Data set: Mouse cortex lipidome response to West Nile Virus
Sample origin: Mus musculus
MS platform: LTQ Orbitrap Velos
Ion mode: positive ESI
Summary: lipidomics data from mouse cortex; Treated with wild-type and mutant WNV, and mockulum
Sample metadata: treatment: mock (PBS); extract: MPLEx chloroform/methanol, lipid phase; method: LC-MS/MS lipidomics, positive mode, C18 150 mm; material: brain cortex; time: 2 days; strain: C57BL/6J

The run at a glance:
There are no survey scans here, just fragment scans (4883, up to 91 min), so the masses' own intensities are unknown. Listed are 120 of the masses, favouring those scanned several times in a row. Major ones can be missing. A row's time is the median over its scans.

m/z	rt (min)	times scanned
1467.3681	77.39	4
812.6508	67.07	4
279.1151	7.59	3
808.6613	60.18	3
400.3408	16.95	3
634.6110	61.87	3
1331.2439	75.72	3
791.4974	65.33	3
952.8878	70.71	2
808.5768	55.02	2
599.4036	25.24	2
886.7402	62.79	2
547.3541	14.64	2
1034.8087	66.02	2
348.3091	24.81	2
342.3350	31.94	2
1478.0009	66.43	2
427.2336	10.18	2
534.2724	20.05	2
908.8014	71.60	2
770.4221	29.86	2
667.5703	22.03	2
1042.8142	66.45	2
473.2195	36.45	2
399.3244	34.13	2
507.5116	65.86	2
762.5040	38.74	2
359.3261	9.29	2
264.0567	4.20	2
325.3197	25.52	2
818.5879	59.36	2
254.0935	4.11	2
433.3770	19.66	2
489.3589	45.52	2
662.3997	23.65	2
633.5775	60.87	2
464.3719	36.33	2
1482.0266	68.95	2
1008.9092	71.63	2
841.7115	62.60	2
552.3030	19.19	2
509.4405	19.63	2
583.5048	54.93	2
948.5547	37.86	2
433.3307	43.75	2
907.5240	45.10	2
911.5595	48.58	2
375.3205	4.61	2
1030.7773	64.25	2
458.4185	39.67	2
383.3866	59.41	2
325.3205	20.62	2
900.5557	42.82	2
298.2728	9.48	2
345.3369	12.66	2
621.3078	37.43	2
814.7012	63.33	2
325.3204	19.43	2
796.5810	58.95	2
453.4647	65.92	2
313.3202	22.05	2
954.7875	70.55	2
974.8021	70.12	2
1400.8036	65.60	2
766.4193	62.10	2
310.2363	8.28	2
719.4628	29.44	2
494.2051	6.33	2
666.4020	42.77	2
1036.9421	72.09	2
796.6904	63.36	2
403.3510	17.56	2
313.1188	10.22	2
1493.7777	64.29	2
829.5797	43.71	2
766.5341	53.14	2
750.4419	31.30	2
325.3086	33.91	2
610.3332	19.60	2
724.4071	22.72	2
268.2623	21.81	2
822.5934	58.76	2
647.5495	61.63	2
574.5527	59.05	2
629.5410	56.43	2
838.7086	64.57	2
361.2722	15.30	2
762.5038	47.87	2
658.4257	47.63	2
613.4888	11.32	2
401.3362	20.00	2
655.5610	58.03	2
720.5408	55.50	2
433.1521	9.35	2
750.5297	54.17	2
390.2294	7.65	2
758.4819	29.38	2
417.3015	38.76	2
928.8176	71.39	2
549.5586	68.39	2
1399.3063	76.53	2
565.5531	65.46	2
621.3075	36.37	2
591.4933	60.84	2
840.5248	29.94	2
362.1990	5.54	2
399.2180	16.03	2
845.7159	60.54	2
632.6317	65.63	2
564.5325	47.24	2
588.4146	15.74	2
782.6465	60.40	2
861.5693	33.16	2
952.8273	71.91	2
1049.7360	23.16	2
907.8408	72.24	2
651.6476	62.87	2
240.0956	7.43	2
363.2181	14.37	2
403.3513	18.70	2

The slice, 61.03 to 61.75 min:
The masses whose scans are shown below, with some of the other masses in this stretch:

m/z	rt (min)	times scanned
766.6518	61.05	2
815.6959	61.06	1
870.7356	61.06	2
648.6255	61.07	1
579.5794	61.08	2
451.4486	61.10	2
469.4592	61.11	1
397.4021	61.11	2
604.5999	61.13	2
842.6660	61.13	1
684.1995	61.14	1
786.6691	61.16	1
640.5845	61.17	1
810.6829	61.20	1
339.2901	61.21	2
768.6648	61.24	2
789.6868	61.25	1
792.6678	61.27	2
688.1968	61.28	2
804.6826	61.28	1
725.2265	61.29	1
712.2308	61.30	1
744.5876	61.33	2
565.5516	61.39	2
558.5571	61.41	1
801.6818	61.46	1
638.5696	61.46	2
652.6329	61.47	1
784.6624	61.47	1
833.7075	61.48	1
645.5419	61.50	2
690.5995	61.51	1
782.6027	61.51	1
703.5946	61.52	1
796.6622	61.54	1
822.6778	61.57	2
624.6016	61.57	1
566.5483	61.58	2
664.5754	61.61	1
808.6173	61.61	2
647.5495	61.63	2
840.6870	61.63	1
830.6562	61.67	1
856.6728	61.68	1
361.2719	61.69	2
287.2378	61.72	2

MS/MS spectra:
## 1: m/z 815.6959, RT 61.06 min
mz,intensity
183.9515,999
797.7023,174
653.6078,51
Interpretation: Ion formula probably C47H96N2O6P+. Much of the strong signal is not assigned to this ion.

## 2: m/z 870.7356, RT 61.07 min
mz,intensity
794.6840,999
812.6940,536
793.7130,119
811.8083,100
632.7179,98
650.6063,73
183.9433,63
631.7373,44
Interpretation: Ion formula probably C51H100NO9+. A better scan would help confirm this.
Peak assignments: m/z 650.6063 C41H80NO4+; m/z 794.6840 C48H92NO7+; m/z 812.6940 C48H94NO8+

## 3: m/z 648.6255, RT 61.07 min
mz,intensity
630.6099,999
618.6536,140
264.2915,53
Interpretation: Ion formula probably C42H82NO3+.

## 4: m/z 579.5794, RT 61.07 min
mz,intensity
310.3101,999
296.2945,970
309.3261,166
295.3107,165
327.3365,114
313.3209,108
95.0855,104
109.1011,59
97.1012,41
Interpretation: Likely N-[2-(heptadecanoylamino)ethyl]octadecanamide, CCCCCCCCCCCCCCCCCC(=O)NCCNC(=O)CCCCCCCCCCCCCCCC or a close isomer (C37H74N2O2, [M+H]+). Class: Fatty Acyls.
Peak assignments: m/z 95.0855 C7H11+; m/z 97.1012 C7H13+; m/z 109.1011 C8H13+; m/z 295.3107 C19H39N2+; m/z 296.2945 C19H38NO+; m/z 309.3261 C20H41N2+; m/z 310.3101 C20H40NO+; m/z 313.3209 C19H41N2O+; m/z 327.3365 C20H43N2O+

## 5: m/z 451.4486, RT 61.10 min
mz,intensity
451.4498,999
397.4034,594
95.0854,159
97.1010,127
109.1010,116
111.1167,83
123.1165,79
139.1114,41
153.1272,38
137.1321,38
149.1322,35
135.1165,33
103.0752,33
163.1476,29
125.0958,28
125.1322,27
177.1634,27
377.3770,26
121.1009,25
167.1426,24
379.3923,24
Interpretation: Tentative formulas, best first: C30H59O2+, score 0.88. Assuming C30H59O2+: fragments: 397.4034 C26H53O2+, 379.3923 C26H51O+, 377.3770 C26H49O+, 177.1634 C13H21+, 167.1426 C11H19O+, 163.1476 C12H19+, 153.1272 C10H17O+, 149.1322 C11H17+, 139.1114 C9H15O+, 137.1321 C10H17+, 135.1165 C10H15+, 125.1322 C9H17+, 125.0958 C8H13O+, 123.1165 C9H15+, 121.1009 C9H13+, 111.1167 C8H15+, 109.1010 C8H13+, 103.0752 C5H11O2+, 97.1010 C7H13+, 95.0854 C7H11+.

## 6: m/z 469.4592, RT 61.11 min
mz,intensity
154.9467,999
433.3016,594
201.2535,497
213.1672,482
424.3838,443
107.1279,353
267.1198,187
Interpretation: Ion formula probably C30H61O3+. A better scan would help confirm this.

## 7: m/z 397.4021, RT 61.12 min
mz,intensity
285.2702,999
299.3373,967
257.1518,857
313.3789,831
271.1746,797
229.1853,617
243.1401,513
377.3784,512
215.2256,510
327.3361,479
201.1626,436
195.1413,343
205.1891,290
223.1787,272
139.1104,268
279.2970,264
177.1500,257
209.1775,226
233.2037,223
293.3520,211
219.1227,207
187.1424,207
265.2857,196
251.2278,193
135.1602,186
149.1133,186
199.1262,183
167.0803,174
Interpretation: Ion formula probably C26H53O2+. Much of the strong signal is not assigned to this ion.

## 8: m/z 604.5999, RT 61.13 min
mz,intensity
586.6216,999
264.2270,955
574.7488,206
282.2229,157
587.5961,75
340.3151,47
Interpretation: Ion formula probably C40H78NO2+. A better scan would help confirm this. Much of the strong signal is not assigned to this ion.

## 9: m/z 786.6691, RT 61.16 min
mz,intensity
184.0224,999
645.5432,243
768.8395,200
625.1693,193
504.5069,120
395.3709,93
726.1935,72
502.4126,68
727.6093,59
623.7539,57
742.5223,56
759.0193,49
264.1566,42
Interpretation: Ion formula probably C46H90NO8+. The selected precursor is its M+2 isotope peak.

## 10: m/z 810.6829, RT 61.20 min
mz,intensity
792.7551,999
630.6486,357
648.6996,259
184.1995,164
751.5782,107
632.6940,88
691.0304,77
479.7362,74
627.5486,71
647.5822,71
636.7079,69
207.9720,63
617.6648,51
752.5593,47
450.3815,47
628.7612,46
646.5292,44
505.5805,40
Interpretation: Ion formula probably C48H92NO8+. A better scan would help confirm this. Much of the strong signal is not assigned to this ion.

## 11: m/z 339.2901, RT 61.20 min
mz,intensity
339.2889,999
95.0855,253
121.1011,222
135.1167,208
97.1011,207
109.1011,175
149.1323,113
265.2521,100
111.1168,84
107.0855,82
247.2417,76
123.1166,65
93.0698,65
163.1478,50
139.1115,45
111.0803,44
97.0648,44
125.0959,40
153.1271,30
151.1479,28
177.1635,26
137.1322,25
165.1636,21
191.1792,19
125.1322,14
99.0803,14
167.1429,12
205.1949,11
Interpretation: C21H39O3+; most likely C21H40O4 as [M+H-H2O]+. No structure assigned.
Peak assignments: m/z 93.0698 C7H9+; m/z 95.0855 C7H11+; m/z 97.0648 C6H9O+; m/z 97.1011 C7H13+; m/z 99.0803 C6H11O+; m/z 107.0855 C8H11+; m/z 109.1011 C8H13+; m/z 111.0803 C7H11O+; m/z 111.1168 C8H15+; m/z 121.1011 C9H13+; m/z 123.1166 C9H15+; m/z 125.0959 C8H13O+; m/z 125.1322 C9H17+; m/z 135.1167 C10H15+; m/z 137.1322 C10H17+; m/z 139.1115 C9H15O+; m/z 149.1323 C11H17+; m/z 151.1479 C11H19+; m/z 153.1271 C10H17O+; m/z 163.1478 C12H19+; m/z 165.1636 C12H21+; m/z 167.1429 C11H19O+; m/z 177.1635 C13H21+; m/z 191.1792 C14H23+; m/z 205.1949 C15H25+; m/z 247.2417 C18H31+; m/z 265.2521 C18H33O+; m/z 339.2889 C21H39O3+ (precursor)

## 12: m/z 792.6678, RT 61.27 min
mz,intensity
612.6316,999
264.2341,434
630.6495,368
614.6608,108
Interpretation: Composition C48H90NO7+; not identified further. A better scan would help confirm this.

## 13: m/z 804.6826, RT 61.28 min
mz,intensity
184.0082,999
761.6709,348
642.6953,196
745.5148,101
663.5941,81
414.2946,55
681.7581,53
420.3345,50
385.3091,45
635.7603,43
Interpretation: Ion formula probably C46H95NO7P+. A better scan would help confirm this.

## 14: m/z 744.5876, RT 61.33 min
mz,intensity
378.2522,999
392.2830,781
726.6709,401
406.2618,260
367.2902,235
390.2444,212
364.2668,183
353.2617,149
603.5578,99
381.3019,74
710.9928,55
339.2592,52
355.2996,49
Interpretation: A weak lead: PE 37:0, C42H84NO8P, [M+H-H2O]+. A better scan would help confirm this.
Peak assignments: m/z 355.2996 C25H39O+; m/z 406.2618 C24H39O3P+•

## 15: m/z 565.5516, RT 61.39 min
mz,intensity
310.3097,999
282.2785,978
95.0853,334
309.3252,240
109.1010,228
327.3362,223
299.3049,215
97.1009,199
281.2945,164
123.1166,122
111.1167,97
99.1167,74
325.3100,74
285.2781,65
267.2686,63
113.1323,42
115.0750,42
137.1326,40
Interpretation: Fragments with one fitting formula: 123.1166 C9H15+, 111.1167 C8H15+, 109.1010 C8H13+, 99.1167 C7H15+, 97.1009 C7H13+, 95.0853 C7H11+.

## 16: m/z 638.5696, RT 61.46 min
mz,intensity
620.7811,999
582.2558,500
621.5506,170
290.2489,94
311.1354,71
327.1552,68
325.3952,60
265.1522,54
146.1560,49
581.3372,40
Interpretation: Ion formula probably C39H76NO5+. Much of the strong signal is not assigned to this ion.

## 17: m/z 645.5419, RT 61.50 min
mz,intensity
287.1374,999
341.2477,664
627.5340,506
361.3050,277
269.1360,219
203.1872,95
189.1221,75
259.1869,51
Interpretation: Ion formula probably C41H73O5+. A better scan would help confirm this.

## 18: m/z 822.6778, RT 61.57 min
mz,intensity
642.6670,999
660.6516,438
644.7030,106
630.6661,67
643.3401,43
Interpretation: C49H92NO8+; most likely C49H91NO8 as [M+H]+. No structure assigned. A better scan would help confirm this.
Peak assignments: m/z 644.7030 C45H90N+

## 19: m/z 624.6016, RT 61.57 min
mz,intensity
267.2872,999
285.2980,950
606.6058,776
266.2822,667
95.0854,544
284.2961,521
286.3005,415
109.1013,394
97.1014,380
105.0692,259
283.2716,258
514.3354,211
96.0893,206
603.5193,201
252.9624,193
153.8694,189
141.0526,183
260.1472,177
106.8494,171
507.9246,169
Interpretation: Fragments with one fitting formula: 109.1013 C8H13+, 105.0692 C8H9+, 97.1014 C7H13+, 95.0854 C7H11+.

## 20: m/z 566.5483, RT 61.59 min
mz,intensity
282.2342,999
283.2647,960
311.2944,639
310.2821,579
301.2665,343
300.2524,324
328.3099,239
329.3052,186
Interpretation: Ion formula probably C36H72NO3+.

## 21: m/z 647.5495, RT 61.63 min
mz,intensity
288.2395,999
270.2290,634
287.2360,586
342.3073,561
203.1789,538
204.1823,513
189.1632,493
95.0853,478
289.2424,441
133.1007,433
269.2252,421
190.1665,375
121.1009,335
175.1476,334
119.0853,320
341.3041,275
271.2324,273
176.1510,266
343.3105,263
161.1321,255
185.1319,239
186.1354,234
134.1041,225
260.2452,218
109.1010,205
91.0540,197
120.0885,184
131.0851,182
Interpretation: Fragments with one fitting formula: 161.1321 C12H17+, 133.1007 C10H13+, 131.0851 C10H11+, 121.1009 C9H13+, 119.0853 C9H11+, 109.1010 C8H13+, 95.0853 C7H11+, 91.0540 C7H7+.

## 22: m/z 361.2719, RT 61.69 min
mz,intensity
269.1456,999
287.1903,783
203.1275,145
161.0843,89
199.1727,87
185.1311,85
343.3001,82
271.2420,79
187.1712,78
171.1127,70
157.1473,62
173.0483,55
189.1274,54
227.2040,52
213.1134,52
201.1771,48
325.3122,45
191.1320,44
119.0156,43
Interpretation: Ion formula probably C23H37O3+. Much of the strong signal is not assigned to this ion.

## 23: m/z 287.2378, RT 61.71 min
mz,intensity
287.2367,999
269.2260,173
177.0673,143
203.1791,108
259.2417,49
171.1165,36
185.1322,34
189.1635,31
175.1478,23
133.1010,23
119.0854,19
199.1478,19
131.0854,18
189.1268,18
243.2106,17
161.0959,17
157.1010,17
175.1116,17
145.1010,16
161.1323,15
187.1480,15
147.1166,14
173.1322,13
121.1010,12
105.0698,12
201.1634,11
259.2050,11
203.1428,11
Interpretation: A weak lead: FA 20:4, C20H32O2, [M+H-H2O]+.
Peak assignments: m/z 105.0698 C8H9+; m/z 119.0854 C9H11+; m/z 121.1010 C9H13+; m/z 131.0854 C10H11+; m/z 133.1010 C10H13+; m/z 145.1010 C11H13+; m/z 147.1166 C11H15+; m/z 157.1010 C12H13+; m/z 161.0959 C11H13O+; m/z 161.1323 C12H17+; m/z 171.1165 C13H15+; m/z 173.1322 C13H17+; m/z 175.1116 C12H15O+; m/z 175.1478 C13H19+; m/z 185.1322 C14H17+; m/z 187.1480 C14H19+; m/z 189.1268 C13H17O+; m/z 189.1635 C14H21+; m/z 199.1478 C15H19+; m/z 201.1634 C15H21+; m/z 203.1428 C14H19O+; m/z 203.1791 C15H23+; m/z 243.2106 C18H27+; m/z 259.2050 C18H27O+; m/z 259.2417 C19H31+; m/z 269.2260 C20H29+; m/z 287.2367 C20H31O+ (precursor)

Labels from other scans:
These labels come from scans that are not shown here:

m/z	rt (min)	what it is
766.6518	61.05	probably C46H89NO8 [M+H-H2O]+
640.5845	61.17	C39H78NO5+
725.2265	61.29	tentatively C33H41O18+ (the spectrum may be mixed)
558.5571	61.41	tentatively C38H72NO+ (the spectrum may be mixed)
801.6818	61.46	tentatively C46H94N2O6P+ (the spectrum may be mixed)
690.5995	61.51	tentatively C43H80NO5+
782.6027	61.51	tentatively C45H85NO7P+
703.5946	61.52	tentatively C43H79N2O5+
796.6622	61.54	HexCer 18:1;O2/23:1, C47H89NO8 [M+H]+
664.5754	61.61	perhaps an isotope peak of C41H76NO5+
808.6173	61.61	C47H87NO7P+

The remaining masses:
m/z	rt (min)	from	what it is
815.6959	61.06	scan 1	tentatively C47H96N2O6P+ (the spectrum may be mixed)
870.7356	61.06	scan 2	tentatively C51H100NO9+
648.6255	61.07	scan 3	tentatively C42H82NO3+
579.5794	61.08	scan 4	likely N-[2-(heptadecanoylamino)ethyl]octadecanamide or an isomer, C37H74N2O2 [M+H]+, usually a lab contaminant
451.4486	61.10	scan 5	not assigned
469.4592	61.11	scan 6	tentatively C30H61O3+
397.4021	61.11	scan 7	tentatively C26H53O2+ (the spectrum may be mixed)
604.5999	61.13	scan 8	tentatively C40H78NO2+ (the spectrum may be mixed)
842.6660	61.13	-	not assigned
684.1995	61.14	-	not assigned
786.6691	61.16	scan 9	perhaps an isotope peak of C46H90NO8+
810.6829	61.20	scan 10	tentatively C48H92NO8+ (the spectrum may be mixed)
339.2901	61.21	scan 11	probably C21H40O4 [M+H-H2O]+
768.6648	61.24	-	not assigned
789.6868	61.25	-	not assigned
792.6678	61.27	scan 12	probably C48H90NO7+
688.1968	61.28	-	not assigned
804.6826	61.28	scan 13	tentatively C46H95NO7P+
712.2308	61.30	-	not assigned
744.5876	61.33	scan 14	tentatively PE 37:0, C42H84NO8P [M+H-H2O]+
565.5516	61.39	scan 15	not assigned
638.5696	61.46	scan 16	tentatively C39H76NO5+ (the spectrum may be mixed)
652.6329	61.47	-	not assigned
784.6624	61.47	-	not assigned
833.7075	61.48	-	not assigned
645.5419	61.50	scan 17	tentatively C41H73O5+
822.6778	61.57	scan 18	probably C49H91NO8 [M+H]+
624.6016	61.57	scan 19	not assigned
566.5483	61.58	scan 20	tentatively C36H72NO3+
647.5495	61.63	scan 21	not assigned
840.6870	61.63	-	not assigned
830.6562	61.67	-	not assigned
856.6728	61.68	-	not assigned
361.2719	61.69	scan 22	tentatively C23H37O3+ (the spectrum may be mixed)
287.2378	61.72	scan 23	tentatively FA 20:4, C20H32O2 [M+H-H2O]+